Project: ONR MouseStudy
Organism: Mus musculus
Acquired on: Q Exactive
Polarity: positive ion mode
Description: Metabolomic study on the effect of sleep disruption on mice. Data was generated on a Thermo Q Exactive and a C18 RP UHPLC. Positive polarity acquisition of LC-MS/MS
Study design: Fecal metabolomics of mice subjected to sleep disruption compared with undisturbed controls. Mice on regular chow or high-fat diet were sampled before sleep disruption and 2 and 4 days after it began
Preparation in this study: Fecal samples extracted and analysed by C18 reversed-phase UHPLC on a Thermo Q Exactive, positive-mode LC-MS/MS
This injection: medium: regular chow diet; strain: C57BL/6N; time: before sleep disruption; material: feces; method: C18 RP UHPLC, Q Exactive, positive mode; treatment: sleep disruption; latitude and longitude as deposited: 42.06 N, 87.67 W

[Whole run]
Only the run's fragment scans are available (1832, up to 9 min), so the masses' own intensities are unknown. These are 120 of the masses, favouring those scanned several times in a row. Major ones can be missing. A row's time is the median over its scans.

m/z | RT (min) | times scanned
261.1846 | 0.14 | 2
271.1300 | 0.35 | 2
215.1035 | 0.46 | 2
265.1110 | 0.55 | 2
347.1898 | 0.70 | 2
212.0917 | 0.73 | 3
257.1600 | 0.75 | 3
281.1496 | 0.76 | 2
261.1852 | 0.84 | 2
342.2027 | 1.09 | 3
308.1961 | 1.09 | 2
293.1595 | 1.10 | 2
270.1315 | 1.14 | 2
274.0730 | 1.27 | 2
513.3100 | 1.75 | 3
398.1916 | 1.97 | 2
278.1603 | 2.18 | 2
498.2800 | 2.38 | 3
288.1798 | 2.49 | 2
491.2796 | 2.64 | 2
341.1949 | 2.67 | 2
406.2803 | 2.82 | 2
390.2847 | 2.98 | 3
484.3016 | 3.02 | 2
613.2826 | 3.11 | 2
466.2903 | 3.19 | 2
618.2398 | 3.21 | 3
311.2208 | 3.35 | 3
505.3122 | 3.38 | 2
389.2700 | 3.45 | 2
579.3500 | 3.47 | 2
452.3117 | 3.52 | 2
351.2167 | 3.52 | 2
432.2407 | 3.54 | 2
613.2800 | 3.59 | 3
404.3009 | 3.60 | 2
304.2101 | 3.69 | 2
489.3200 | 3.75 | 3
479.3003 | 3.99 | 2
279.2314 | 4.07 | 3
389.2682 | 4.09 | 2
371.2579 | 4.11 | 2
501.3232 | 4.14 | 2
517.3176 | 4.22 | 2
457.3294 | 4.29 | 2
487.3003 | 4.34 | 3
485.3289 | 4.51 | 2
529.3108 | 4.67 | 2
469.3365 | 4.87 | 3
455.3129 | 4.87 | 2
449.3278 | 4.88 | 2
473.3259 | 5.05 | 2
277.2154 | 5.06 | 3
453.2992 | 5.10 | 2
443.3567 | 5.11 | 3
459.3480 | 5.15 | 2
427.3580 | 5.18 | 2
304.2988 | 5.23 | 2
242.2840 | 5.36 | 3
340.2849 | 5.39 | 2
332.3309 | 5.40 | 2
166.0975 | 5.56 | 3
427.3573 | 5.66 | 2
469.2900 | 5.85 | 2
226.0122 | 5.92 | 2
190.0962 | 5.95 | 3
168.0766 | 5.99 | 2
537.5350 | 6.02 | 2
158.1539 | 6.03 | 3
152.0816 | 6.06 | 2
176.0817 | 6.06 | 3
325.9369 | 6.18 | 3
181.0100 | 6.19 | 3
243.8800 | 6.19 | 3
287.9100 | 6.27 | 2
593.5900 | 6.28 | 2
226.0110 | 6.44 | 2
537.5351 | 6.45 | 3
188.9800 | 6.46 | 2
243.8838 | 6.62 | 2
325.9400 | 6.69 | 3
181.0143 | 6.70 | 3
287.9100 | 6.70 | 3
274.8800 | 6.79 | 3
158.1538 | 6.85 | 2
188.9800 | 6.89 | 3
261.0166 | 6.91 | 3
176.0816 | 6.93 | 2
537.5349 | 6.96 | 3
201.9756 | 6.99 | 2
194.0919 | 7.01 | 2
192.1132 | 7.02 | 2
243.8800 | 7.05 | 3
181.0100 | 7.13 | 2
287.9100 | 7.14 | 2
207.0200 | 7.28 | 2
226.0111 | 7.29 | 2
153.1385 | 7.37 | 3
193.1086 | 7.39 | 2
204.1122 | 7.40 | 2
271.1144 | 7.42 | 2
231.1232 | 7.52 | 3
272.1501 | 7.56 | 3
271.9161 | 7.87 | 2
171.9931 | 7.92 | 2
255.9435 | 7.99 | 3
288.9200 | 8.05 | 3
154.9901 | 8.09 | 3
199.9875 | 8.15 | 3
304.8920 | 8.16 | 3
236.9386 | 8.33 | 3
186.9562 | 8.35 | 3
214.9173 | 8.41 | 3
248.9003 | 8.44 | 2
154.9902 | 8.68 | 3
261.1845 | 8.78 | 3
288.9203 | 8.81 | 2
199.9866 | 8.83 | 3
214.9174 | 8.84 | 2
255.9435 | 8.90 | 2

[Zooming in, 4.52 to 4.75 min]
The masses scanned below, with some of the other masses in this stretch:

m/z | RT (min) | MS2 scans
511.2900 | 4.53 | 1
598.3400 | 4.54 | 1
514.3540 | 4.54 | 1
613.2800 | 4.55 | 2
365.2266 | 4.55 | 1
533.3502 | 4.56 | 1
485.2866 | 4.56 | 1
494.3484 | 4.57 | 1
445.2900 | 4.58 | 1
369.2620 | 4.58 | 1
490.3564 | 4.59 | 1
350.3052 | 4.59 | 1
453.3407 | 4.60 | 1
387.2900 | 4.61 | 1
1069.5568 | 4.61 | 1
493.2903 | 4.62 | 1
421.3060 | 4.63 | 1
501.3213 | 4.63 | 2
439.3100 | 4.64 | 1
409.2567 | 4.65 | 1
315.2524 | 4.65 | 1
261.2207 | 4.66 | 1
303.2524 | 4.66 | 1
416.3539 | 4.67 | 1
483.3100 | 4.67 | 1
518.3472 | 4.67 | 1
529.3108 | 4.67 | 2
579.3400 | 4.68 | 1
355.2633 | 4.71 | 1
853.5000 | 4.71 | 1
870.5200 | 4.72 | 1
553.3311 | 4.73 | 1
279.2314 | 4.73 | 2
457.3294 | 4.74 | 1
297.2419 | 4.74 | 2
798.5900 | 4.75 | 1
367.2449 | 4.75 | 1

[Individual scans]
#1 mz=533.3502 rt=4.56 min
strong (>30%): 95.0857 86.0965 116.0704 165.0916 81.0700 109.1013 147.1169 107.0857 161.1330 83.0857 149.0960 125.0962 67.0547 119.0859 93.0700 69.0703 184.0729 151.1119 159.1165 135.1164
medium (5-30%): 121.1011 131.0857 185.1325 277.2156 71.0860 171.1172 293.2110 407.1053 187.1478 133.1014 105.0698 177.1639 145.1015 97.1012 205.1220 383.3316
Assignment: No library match. No formula scored well. Fragments with one fitting formula: 171.1172 C13H15+, 161.1330 C12H17+, 159.1165 C12H15+, 147.1169 C11H15+, 145.1015 C11H13+, 135.1164 C10H15+, 133.1014 C10H13+, 131.0857 C10H11+, 119.0859 C9H11+, 116.0704 C5H10NO2+, 109.1013 C8H13+, 107.0857 C8H11+, 105.0698 C8H9+, 97.1012 C7H13+, 95.0857 C7H11+, 93.0700 C7H9+, 86.0965 C5H12N+, 83.0857 C6H11+, 81.0700 C6H9+, 71.0860 C5H11+, 69.0703 C5H9+, 67.0547 C5H7+.

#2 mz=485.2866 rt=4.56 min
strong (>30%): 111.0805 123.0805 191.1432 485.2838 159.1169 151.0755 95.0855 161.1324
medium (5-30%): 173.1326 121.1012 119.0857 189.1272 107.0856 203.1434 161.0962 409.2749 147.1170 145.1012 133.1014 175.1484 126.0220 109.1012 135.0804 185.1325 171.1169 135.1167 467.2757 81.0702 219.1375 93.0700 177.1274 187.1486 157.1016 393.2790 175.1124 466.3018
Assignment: The ion is C29H41O6+. (p = 0.92).
Peak assignments: 81.0702 C6H9+; 93.0700 C7H9+; 95.0855 C7H11+; 107.0856 C8H11+; 109.1012 C8H13+; 111.0805 C7H11O+; 119.0857 C9H11+; 123.0805 C8H11O+; 133.1014 C10H13+; 135.0804 C9H11O+; 135.1167 C10H15+; 145.1012 C11H13+; 147.1170 C11H15+; 151.0755 C9H11O2+; 157.1016 C12H13+; 159.1169 C12H15+; 161.0962 C11H13O+; 161.1324 C12H17+; 171.1169 C13H15+; 173.1326 C13H17+; 175.1124 C12H15O+; 175.1484 C13H19+; 177.1274 C12H17O+; 185.1325 C14H17+; 187.1486 C14H19+; 189.1272 C13H17O+; 191.1432 C13H19O+; 203.1434 C14H19O+; 219.1375 C14H19O2+; 393.2790 C27H37O2+ (loss of C2H4O4); 409.2749 C27H37O3+ (loss of C2H4O3)

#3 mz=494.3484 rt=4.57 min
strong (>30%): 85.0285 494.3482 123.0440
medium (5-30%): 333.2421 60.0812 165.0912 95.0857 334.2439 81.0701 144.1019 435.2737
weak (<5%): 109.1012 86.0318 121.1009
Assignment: Level 3: CAR 21:4;O2 | C28H47NO6 | [M+H]+.
Peak assignments: 60.0812 C3H10N+; 81.0701 C6H9+; 85.0285 C4H5O2+; 95.0857 C7H11+; 109.1012 C8H13+; 123.0440 C7H7O2+; 144.1019 C7H14NO2+; 165.0912 C10H13O2+; 333.2421 C21H33O3+; 435.2737 C25H39O6+ (loss of C3H9N); 494.3482 C28H48NO6+ (precursor)

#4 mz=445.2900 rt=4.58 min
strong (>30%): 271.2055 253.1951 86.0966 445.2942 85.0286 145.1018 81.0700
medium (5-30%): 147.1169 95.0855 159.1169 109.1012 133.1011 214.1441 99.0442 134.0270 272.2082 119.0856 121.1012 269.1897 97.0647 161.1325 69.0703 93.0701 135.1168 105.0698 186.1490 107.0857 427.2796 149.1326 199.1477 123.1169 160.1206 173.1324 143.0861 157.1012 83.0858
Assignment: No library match. Ranked ion formulas (unconfirmed): C22H41N2O7+, score 0.56. Top candidate: [M+H]+ of C22H40N2O7. If C22H41N2O7+: fragment formulas: 427.2796 C22H39N2O6+, 271.2055 C19H27O+, 269.1897 C19H25O+, 253.1951 C19H25+, 214.1441 C11H20NO3+, 199.1477 C15H19+, 186.1490 C10H20NO2+, 173.1324 C13H17+, 161.1325 C12H17+, 159.1169 C12H15+, 157.1012 C12H13+, 149.1326 C11H17+, 147.1169 C11H15+, 145.1018 C11H13+, 143.0861 C11H11+, 135.1168 C10H15+, 133.1011 C10H13+, 123.1169 C9H15+, 119.0856 C9H11+, 109.1012 C8H13+, 107.0857 C8H11+, 105.0698 C8H9+, 99.0442 C5H7O2+, 97.0647 C6H9O+, 95.0855 C7H11+, 93.0701 C7H9+, 86.0966 C5H12N+, 85.0286 C4H5O2+, 83.0858 C6H11+, 81.0700 C6H9+, 69.0703 C5H9+. Precursor loses H2O to 427.2796.

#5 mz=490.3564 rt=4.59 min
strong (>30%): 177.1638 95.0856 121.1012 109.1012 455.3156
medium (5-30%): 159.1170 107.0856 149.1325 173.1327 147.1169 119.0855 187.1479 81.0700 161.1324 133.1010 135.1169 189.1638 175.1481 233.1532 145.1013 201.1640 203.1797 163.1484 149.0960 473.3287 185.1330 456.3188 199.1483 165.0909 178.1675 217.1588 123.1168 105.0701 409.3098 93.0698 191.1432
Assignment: Likely formula C29H44O5 ([M+NH4]+, ion C29H48NO5+). (p = 0.92).
Peak assignments: 81.0700 C6H9+; 93.0698 C7H9+; 95.0856 C7H11+; 105.0701 C8H9+; 107.0856 C8H11+; 109.1012 C8H13+; 119.0855 C9H11+; 123.1168 C9H15+; 133.1010 C10H13+; 135.1169 C10H15+; 145.1013 C11H13+; 147.1169 C11H15+; 149.0960 C10H13O+; 149.1325 C11H17+; 159.1170 C12H15+; 161.1324 C12H17+; 163.1484 C12H19+; 165.0909 C10H13O2+; 173.1327 C13H17+; 175.1481 C13H19+; 177.1638 C13H21+; 185.1330 C14H17+; 187.1479 C14H19+; 189.1638 C14H21+; 191.1432 C13H19O+; 199.1483 C15H19+; 201.1640 C15H21+; 203.1797 C15H23+; 217.1588 C15H21O+; 233.1532 C15H21O2+; 409.3098 C28H41O2+; 455.3156 C29H43O4+ (loss of H2O + NH3); 473.3287 C29H45O5+ (loss of NH3)

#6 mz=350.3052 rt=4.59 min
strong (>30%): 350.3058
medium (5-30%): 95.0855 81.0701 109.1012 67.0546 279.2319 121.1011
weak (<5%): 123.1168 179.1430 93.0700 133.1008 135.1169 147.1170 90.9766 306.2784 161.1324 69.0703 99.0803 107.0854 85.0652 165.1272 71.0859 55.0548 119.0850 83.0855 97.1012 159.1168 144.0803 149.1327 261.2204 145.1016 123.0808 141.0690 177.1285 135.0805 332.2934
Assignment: The ion is C22H40NO2+. (p = 0.99).
Peak assignments: 55.0548 C4H7+; 67.0546 C5H7+; 69.0703 C5H9+; 71.0859 C5H11+; 81.0701 C6H9+; 83.0855 C6H11+; 85.0652 C5H9O+; 93.0700 C7H9+; 95.0855 C7H11+; 97.1012 C7H13+; 99.0803 C6H11O+; 107.0854 C8H11+; 109.1012 C8H13+; 119.0850 C9H11+; 123.0808 C8H11O+; 123.1168 C9H15+; 133.1008 C10H13+; 135.0805 C9H11O+; 135.1169 C10H15+; 141.0690 C11H9+; 144.0803 C10H10N+; 145.1016 C11H13+; 147.1170 C11H15+; 149.1327 C11H17+; 159.1168 C12H15+; 161.1324 C12H17+; 165.1272 C11H17O+; 177.1285 C12H17O+; 179.1430 C12H19O+; 261.2204 C18H29O+ (loss of C4H11NO); 279.2319 C18H31O2+ (loss of C4H9N); 306.2784 C20H36NO+ (loss of C2H4O); 332.2934 C22H38NO+ (loss of H2O); 350.3058 C22H40NO2+ (precursor)

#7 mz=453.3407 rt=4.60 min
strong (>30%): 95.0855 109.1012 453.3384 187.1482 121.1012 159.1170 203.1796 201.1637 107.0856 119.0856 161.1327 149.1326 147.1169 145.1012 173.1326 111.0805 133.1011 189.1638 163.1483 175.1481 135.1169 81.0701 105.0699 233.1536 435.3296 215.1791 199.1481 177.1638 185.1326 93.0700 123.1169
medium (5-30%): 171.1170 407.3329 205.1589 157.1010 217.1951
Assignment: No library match. Ranked ion formulas (unconfirmed): C23H49O8+, score 0.62; C27H49O3S+, score 0.22. Top candidate: [M+H]+ of C23H48O8. If C23H49O8+: fragment formulas: 435.3296 C23H47O7+, 233.1536 C15H21O2+, 217.1951 C16H25+, 215.1791 C16H23+, 205.1589 C14H21O+, 203.1796 C15H23+, 201.1637 C15H21+, 199.1481 C15H19+, 189.1638 C14H21+, 187.1482 C14H19+, 185.1326 C14H17+, 177.1638 C13H21+, 175.1481 C13H19+, 173.1326 C13H17+, 171.1170 C13H15+, 163.1483 C12H19+, 161.1327 C12H17+, 159.1170 C12H15+, 157.1010 C12H13+, 149.1326 C11H17+, 147.1169 C11H15+, 145.1012 C11H13+, 135.1169 C10H15+, 133.1011 C10H13+, 123.1169 C9H15+, 119.0856 C9H11+, 111.0805 C7H11O+, 109.1012 C8H13+, 107.0856 C8H11+, 105.0699 C8H9+, 95.0855 C7H11+, 93.0700 C7H9+, 81.0701 C6H9+. Precursor loses H2O to 435.3296.

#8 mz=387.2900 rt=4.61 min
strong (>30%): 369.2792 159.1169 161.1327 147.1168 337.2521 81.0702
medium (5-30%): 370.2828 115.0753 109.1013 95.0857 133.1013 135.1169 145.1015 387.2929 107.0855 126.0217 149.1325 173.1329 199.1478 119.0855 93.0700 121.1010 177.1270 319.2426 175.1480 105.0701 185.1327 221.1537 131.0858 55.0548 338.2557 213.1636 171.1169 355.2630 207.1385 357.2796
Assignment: The ion is C25H39O3+. (p = 1.00). Likely class: Steroids and steroid derivatives.
Peak assignments: 55.0548 C4H7+; 81.0702 C6H9+; 93.0700 C7H9+; 95.0857 C7H11+; 105.0701 C8H9+; 107.0855 C8H11+; 109.1013 C8H13+; 115.0753 C6H11O2+; 119.0855 C9H11+; 131.0858 C10H11+; 133.1013 C10H13+; 135.1169 C10H15+; 145.1015 C11H13+; 147.1168 C11H15+; 149.1325 C11H17+; 159.1169 C12H15+; 161.1327 C12H17+; 171.1169 C13H15+; 173.1329 C13H17+; 175.1480 C13H19+; 177.1270 C12H17O+; 185.1327 C14H17+; 199.1478 C15H19+; 207.1385 C13H19O2+; 213.1636 C16H21+; 221.1537 C14H21O2+; 319.2426 C24H31+; 337.2521 C24H33O+; 355.2630 C24H35O2+ (loss of CH4O); 357.2796 C24H37O2+ (loss of CH2O); 369.2792 C25H37O2+ (loss of H2O); 387.2929 C25H39O3+ (precursor)

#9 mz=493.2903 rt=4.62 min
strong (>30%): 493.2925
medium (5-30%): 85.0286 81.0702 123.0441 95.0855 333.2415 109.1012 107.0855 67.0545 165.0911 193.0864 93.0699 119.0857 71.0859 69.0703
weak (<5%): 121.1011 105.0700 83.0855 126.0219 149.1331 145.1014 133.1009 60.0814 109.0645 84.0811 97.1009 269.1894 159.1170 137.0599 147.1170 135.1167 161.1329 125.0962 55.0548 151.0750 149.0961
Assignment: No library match. Ranked ion formulas (unconfirmed): C26H41N2O7+, score 0.17. Fragments with one fitting formula: 161.1329 C12H17+, 159.1170 C12H15+, 149.1331 C11H17+, 147.1170 C11H15+, 145.1014 C11H13+, 135.1167 C10H15+, 133.1009 C10H13+, 119.0857 C9H11+, 109.1012 C8H13+, 107.0855 C8H11+, 105.0700 C8H9+, 97.1009 C7H13+, 95.0855 C7H11+, 93.0699 C7H9+, 85.0286 C4H5O2+, 84.0811 C5H10N+, 83.0855 C6H11+, 81.0702 C6H9+, 71.0859 C5H11+, 69.0703 C5H9+, 67.0545 C5H7+, 60.0814 C3H10N+, 55.0548 C4H7+.

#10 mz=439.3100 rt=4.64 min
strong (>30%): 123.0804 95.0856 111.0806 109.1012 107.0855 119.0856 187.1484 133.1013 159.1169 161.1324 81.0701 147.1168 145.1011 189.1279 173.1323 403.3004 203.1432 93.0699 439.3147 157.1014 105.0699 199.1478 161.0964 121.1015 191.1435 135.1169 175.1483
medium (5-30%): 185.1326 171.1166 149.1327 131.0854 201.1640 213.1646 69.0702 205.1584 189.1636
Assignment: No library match. Ranked ion formulas (unconfirmed): C23H43N4O2S+, score 0.09. Fragments with one fitting formula: 173.1323 C13H17+, 171.1166 C13H15+, 161.1324 C12H17+, 159.1169 C12H15+, 157.1014 C12H13+, 149.1327 C11H17+, 147.1168 C11H15+, 145.1011 C11H13+, 135.1169 C10H15+, 133.1013 C10H13+, 131.0854 C10H11+, 119.0856 C9H11+, 109.1012 C8H13+, 107.0855 C8H11+, 105.0699 C8H9+, 95.0856 C7H11+, 93.0699 C7H9+, 81.0701 C6H9+, 69.0702 C5H9+.

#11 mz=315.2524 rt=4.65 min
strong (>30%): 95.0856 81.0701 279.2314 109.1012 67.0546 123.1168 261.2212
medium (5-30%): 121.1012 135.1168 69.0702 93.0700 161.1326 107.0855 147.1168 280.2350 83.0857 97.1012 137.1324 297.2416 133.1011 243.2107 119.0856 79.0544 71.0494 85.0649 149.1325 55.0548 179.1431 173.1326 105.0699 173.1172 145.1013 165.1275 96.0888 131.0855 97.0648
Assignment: Likely formula C18H34O4 ([M+H]+, ion C18H35O4+). (p = 0.80).
Possible structures for C18H34O4 [M+H]+ (probability): 18-hydroxy-(9,10)-epoxy-octadecanoate, O=C(O)CCCCCCCC1OC1CCCCCCCCO (0.10); other (0.90)
Peak assignments: 55.0548 C4H7+; 67.0546 C5H7+; 69.0702 C5H9+; 71.0494 C4H7O+; 79.0544 C6H7+; 81.0701 C6H9+; 83.0857 C6H11+; 85.0649 C5H9O+; 93.0700 C7H9+; 95.0856 C7H11+; 97.0648 C6H9O+; 97.1012 C7H13+; 105.0699 C8H9+; 107.0855 C8H11+; 109.1012 C8H13+; 119.0856 C9H11+; 123.1168 C9H15+; 131.0855 C10H11+; 133.1011 C10H13+; 135.1168 C10H15+; 137.1324 C10H17+; 145.1013 C11H13+; 147.1168 C11H15+; 149.1325 C11H17+; 161.1326 C12H17+; 165.1275 C11H17O+; 173.1172 C9H17O3+; 173.1326 C13H17+; 243.2107 C18H27+; 261.2212 C18H29O+ (loss of 3 H2O); 279.2314 C18H31O2+ (loss of 2 H2O); 297.2416 C18H33O3+ (loss of H2O)

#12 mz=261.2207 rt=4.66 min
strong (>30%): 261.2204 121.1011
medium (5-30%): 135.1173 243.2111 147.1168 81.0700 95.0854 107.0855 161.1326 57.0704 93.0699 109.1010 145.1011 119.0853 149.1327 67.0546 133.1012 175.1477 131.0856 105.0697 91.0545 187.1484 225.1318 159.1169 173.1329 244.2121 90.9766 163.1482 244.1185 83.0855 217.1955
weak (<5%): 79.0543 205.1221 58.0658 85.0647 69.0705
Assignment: The ion is C18H29O+. (p = 1.00).
Peak assignments: 57.0704 C4H9+; 67.0546 C5H7+; 69.0705 C5H9+; 79.0543 C6H7+; 81.0700 C6H9+; 83.0855 C6H11+; 85.0647 C5H9O+; 91.0545 C7H7+; 93.0699 C7H9+; 95.0854 C7H11+; 105.0697 C8H9+; 107.0855 C8H11+; 109.1010 C8H13+; 119.0853 C9H11+; 131.0856 C10H11+; 133.1012 C10H13+; 135.1173 C10H15+; 145.1011 C11H13+; 147.1168 C11H15+; 149.1327 C11H17+; 159.1169 C12H15+; 161.1326 C12H17+; 163.1482 C12H19+ (loss of C6H10O); 173.1329 C13H17+ (loss of C5H12O); 175.1477 C13H19+ (loss of C5H10O); 187.1484 C14H19+ (loss of C4H10O); 217.1955 C16H25+ (loss of C2H4O); 243.2111 C18H27+ (loss of H2O); 261.2204 C18H29O+ (precursor)

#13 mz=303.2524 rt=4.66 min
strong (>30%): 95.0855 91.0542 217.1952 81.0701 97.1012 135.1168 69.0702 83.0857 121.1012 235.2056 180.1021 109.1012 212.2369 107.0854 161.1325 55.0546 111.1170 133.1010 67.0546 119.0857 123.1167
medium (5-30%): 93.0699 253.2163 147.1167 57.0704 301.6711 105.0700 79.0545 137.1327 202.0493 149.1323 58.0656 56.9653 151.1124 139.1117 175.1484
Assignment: Likely formula C17H34O4 ([M+H]+, ion C17H35O4+). (p = 0.98).
Possible structures for C17H34O4 [M+H]+ (probability): methyl 10,16-dihydroxyhexadecanoate, COC(=O)CCCCCCCCC(O)CCCCCCO (0.28); methyl 9,16-dihydroxyhexadecanoate, COC(=O)CCCCCCCC(O)CCCCCCCO (0.14); methyl 7,16-dihydroxyhexadecanoate, COC(=O)CCCCCC(O)CCCCCCCCCO (0.04); methyl 8,16-dihydroxyhexadecanoate, COC(=O)CCCCCCC(O)CCCCCCCCO (0.03); other (0.51)
Peak assignments: 55.0546 C4H7+; 57.0704 C4H9+; 67.0546 C5H7+; 69.0702 C5H9+; 79.0545 C6H7+; 81.0701 C6H9+; 83.0857 C6H11+; 91.0542 C7H7+; 93.0699 C7H9+; 95.0855 C7H11+; 97.1012 C7H13+; 105.0700 C8H9+; 107.0854 C8H11+; 109.1012 C8H13+; 111.1170 C8H15+; 119.0857 C9H11+; 123.1167 C9H15+; 133.1010 C10H13+; 135.1168 C10H15+; 137.1327 C10H17+; 139.1117 C9H15O+; 147.1167 C11H15+; 149.1323 C11H17+; 151.1124 C10H15O+; 161.1325 C12H17+; 217.1952 C16H25+; 235.2056 C16H27O+; 253.2163 C16H29O2+

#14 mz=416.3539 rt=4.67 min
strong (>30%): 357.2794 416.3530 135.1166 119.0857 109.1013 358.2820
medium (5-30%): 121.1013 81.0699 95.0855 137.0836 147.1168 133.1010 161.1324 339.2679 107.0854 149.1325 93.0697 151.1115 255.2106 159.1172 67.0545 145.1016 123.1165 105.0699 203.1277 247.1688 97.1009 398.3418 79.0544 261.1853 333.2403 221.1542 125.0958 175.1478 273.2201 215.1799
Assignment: Best ion formula, uncertain: C27H46NO2+. (p = 0.86).
Peak assignments: 67.0545 C5H7+; 79.0544 C6H7+; 81.0699 C6H9+; 93.0697 C7H9+; 95.0855 C7H11+; 97.1009 C7H13+; 105.0699 C8H9+; 107.0854 C8H11+; 109.1013 C8H13+; 119.0857 C9H11+; 123.1165 C9H15+; 125.0958 C8H13O+; 133.1010 C10H13+; 135.1166 C10H15+; 137.0836 C8H11NO+•; 145.1016 C11H13+; 147.1168 C11H15+; 149.1325 C11H17+; 151.1115 C10H15O+; 159.1172 C12H15+; 161.1324 C12H17+; 175.1478 C13H19+; 215.1799 C16H23+; 221.1542 C14H21O2+; 247.1688 C16H23O2+; 255.2106 C19H27+; 261.1853 C17H25O2+; 273.2201 C19H29O+; 339.2679 C24H35O+; 357.2794 C24H37O2+ (loss of C3H9N); 398.3418 C27H44NO+ (loss of H2O); 416.3530 C27H46NO2+ (precursor)

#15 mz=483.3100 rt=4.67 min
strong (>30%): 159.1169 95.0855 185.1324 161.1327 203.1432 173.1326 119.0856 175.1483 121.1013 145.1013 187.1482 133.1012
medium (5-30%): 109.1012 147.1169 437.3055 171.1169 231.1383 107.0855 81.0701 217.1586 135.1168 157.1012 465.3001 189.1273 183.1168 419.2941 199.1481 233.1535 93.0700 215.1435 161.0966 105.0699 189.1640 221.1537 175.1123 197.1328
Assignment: Level 3: related to the [M+H]+ ion of a known compound, C#CCOC(=O)C1(C)CCC2(C)CCC3(C)C(=C2C1)CC(=O)C1C2(C)CCC(OC(C)=O)C(C)(C)C2CCC13C, with -C5H8 (-68.0626 Da). Likely C30H42O5, observed as [M+H]+. The formula is firmer than the structure.
Peak assignments: 81.0701 C6H9+; 93.0700 C7H9+; 95.0855 C7H11+; 105.0699 C8H9+; 107.0855 C8H11+; 109.1012 C8H13+; 119.0856 C9H11+; 133.1012 C10H13+; 135.1168 C10H15+; 145.1013 C11H13+; 147.1169 C11H15+; 157.1012 C12H13+; 159.1169 C12H15+; 161.0966 C11H13O+; 161.1327 C12H17+; 171.1169 C13H15+; 173.1326 C13H17+; 175.1123 C12H15O+; 175.1483 C13H19+; 185.1324 C14H17+; 187.1482 C14H19+; 189.1640 C14H21+; 197.1328 C15H17+; 199.1481 C15H19+; 203.1432 C14H19O+; 215.1435 C15H19O+; 217.1586 C15H21O+

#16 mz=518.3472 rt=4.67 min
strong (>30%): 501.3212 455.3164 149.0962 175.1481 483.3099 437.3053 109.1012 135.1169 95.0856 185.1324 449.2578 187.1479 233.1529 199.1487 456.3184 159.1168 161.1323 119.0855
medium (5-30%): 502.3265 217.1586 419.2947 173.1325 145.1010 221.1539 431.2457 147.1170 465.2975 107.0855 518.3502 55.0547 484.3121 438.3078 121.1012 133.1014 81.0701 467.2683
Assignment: Likely formula C30H44O6 ([M+NH4]+, ion C30H48NO6+). (p = 0.99).
Peak assignments: 55.0547 C4H7+; 81.0701 C6H9+; 95.0856 C7H11+; 107.0855 C8H11+; 109.1012 C8H13+; 119.0855 C9H11+; 133.1014 C10H13+; 135.1169 C10H15+; 145.1010 C11H13+; 147.1170 C11H15+; 149.0962 C10H13O+; 159.1168 C12H15+; 161.1323 C12H17+; 173.1325 C13H17+; 175.1481 C13H19+; 185.1324 C14H17+; 187.1479 C14H19+; 199.1487 C15H19+; 217.1586 C15H21O+; 221.1539 C14H21O2+; 233.1529 C15H21O2+; 419.2947 C29H39O2+; 431.2457 C25H35O6+ (loss of C5H13N); 437.3053 C29H41O3+; 455.3164 C29H43O4+ (loss of CH5NO2); 465.2975 C30H41O4+ (loss of 2 H2O + NH3); 483.3099 C30H43O5+ (loss of H2O + NH3); 501.3212 C30H45O6+ (loss of NH3); 518.3502 C30H48NO6+ (precursor)

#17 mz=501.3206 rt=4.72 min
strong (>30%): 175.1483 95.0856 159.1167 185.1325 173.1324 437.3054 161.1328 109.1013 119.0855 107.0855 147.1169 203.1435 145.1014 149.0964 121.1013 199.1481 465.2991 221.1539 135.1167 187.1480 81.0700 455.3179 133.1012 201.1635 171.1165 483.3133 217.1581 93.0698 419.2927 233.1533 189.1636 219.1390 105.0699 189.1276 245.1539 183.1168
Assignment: Appears at about the same time as scan 16, and the two masses fit one molecule, C30H44O6, as [M+NH4]+ there and [M+H]+ here. So this ion is probably C30H45O6+.
Peak assignments: 81.0700 C6H9+; 93.0698 C7H9+; 95.0856 C7H11+; 105.0699 C8H9+; 107.0855 C8H11+; 109.1013 C8H13+; 119.0855 C9H11+; 133.1012 C10H13+; 135.1167 C10H15+; 145.1014 C11H13+; 147.1169 C11H15+; 159.1167 C12H15+; 161.1328 C12H17+; 171.1165 C13H15+; 173.1324 C13H17+; 175.1483 C13H19+; 183.1168 C14H15+; 185.1325 C14H17+; 187.1480 C14H19+; 189.1636 C14H21+; 199.1481 C15H19+; 201.1635 C15H21+; 217.1581 C15H21O+; 219.1390 C14H19O2+; 221.1539 C14H21O2+; 245.1539 C16H21O2+; 419.2927 C29H39O2+; 437.3054 C29H41O3+ (loss of CH2O2 + H2O); 465.2991 C30H41O4+ (loss of 2 H2O); 483.3133 C30H43O5+ (loss of H2O)

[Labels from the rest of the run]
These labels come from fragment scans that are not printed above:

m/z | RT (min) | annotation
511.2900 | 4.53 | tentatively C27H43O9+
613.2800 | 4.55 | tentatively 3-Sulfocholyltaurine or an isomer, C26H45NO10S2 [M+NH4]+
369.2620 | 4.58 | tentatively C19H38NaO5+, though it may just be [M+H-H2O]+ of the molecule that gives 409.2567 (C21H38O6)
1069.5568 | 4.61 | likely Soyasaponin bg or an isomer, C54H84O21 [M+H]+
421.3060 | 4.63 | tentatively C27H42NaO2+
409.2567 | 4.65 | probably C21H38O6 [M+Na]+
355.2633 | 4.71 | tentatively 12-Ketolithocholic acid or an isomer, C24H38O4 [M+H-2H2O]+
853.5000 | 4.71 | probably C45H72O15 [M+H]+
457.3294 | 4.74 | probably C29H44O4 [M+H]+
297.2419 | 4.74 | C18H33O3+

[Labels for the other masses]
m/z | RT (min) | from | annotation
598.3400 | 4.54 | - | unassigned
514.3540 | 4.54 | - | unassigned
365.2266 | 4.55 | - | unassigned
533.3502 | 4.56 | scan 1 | unassigned
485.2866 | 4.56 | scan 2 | C29H41O6+
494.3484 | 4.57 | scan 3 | CAR 21:4;O2, C28H47NO6 [M+H]+
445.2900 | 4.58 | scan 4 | unassigned
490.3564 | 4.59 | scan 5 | probably C29H44O5 [M+NH4]+
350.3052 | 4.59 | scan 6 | C22H40NO2+
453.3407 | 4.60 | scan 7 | unassigned
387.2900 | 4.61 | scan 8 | C25H39O3+
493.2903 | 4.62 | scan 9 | unassigned
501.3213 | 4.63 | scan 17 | probably C30H44O6 [M+H]+
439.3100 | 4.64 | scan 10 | unassigned
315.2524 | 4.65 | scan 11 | probably C18H34O4 [M+H]+
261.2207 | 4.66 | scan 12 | C18H29O+
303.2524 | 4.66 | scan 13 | probably C17H34O4 [M+H]+
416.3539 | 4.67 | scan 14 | tentatively C27H46NO2+
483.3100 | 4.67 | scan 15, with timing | probably [M+H-H2O]+ of the molecule that gives 501.3213 (C30H44O6)
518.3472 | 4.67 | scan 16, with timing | probably [M+NH4]+ of the molecule that gives 501.3213 (C30H44O6)
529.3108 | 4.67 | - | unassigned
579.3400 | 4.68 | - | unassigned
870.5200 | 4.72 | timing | probably [M+NH4]+ of the molecule that gives 853.5000 (C45H72O15)
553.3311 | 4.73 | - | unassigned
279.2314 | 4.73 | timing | probably [M+H-2H2O]+ of the molecule that gives 315.2524 (C18H34O4)
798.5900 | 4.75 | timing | probably [2M+NH4]+ of the molecule that gives 355.2633 (tentatively 12-Ketolithocholic acid or an isomer)
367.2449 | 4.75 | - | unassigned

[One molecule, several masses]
- At 4.63 min, 3 masses probably come from one molecule, C30H44O6: 501.3213 [M+H]+, 518.3472 [M+NH4]+ and 483.3100 [M+H-H2O]+.
- At 4.65 min, 2 masses probably come from one molecule, C18H34O4: 315.2524 [M+H]+ and 279.2314 [M+H-2H2O]+.
- At 4.71 min, 2 masses probably come from one molecule, tentatively 12-Ketolithocholic acid or an isomer (C24H38O4): 355.2633 [M+H-2H2O]+ and 798.5900 [2M+NH4]+.
- At 4.71 min, 2 masses probably come from one molecule, C45H72O15: 853.5000 [M+H]+ and 870.5200 [M+NH4]+.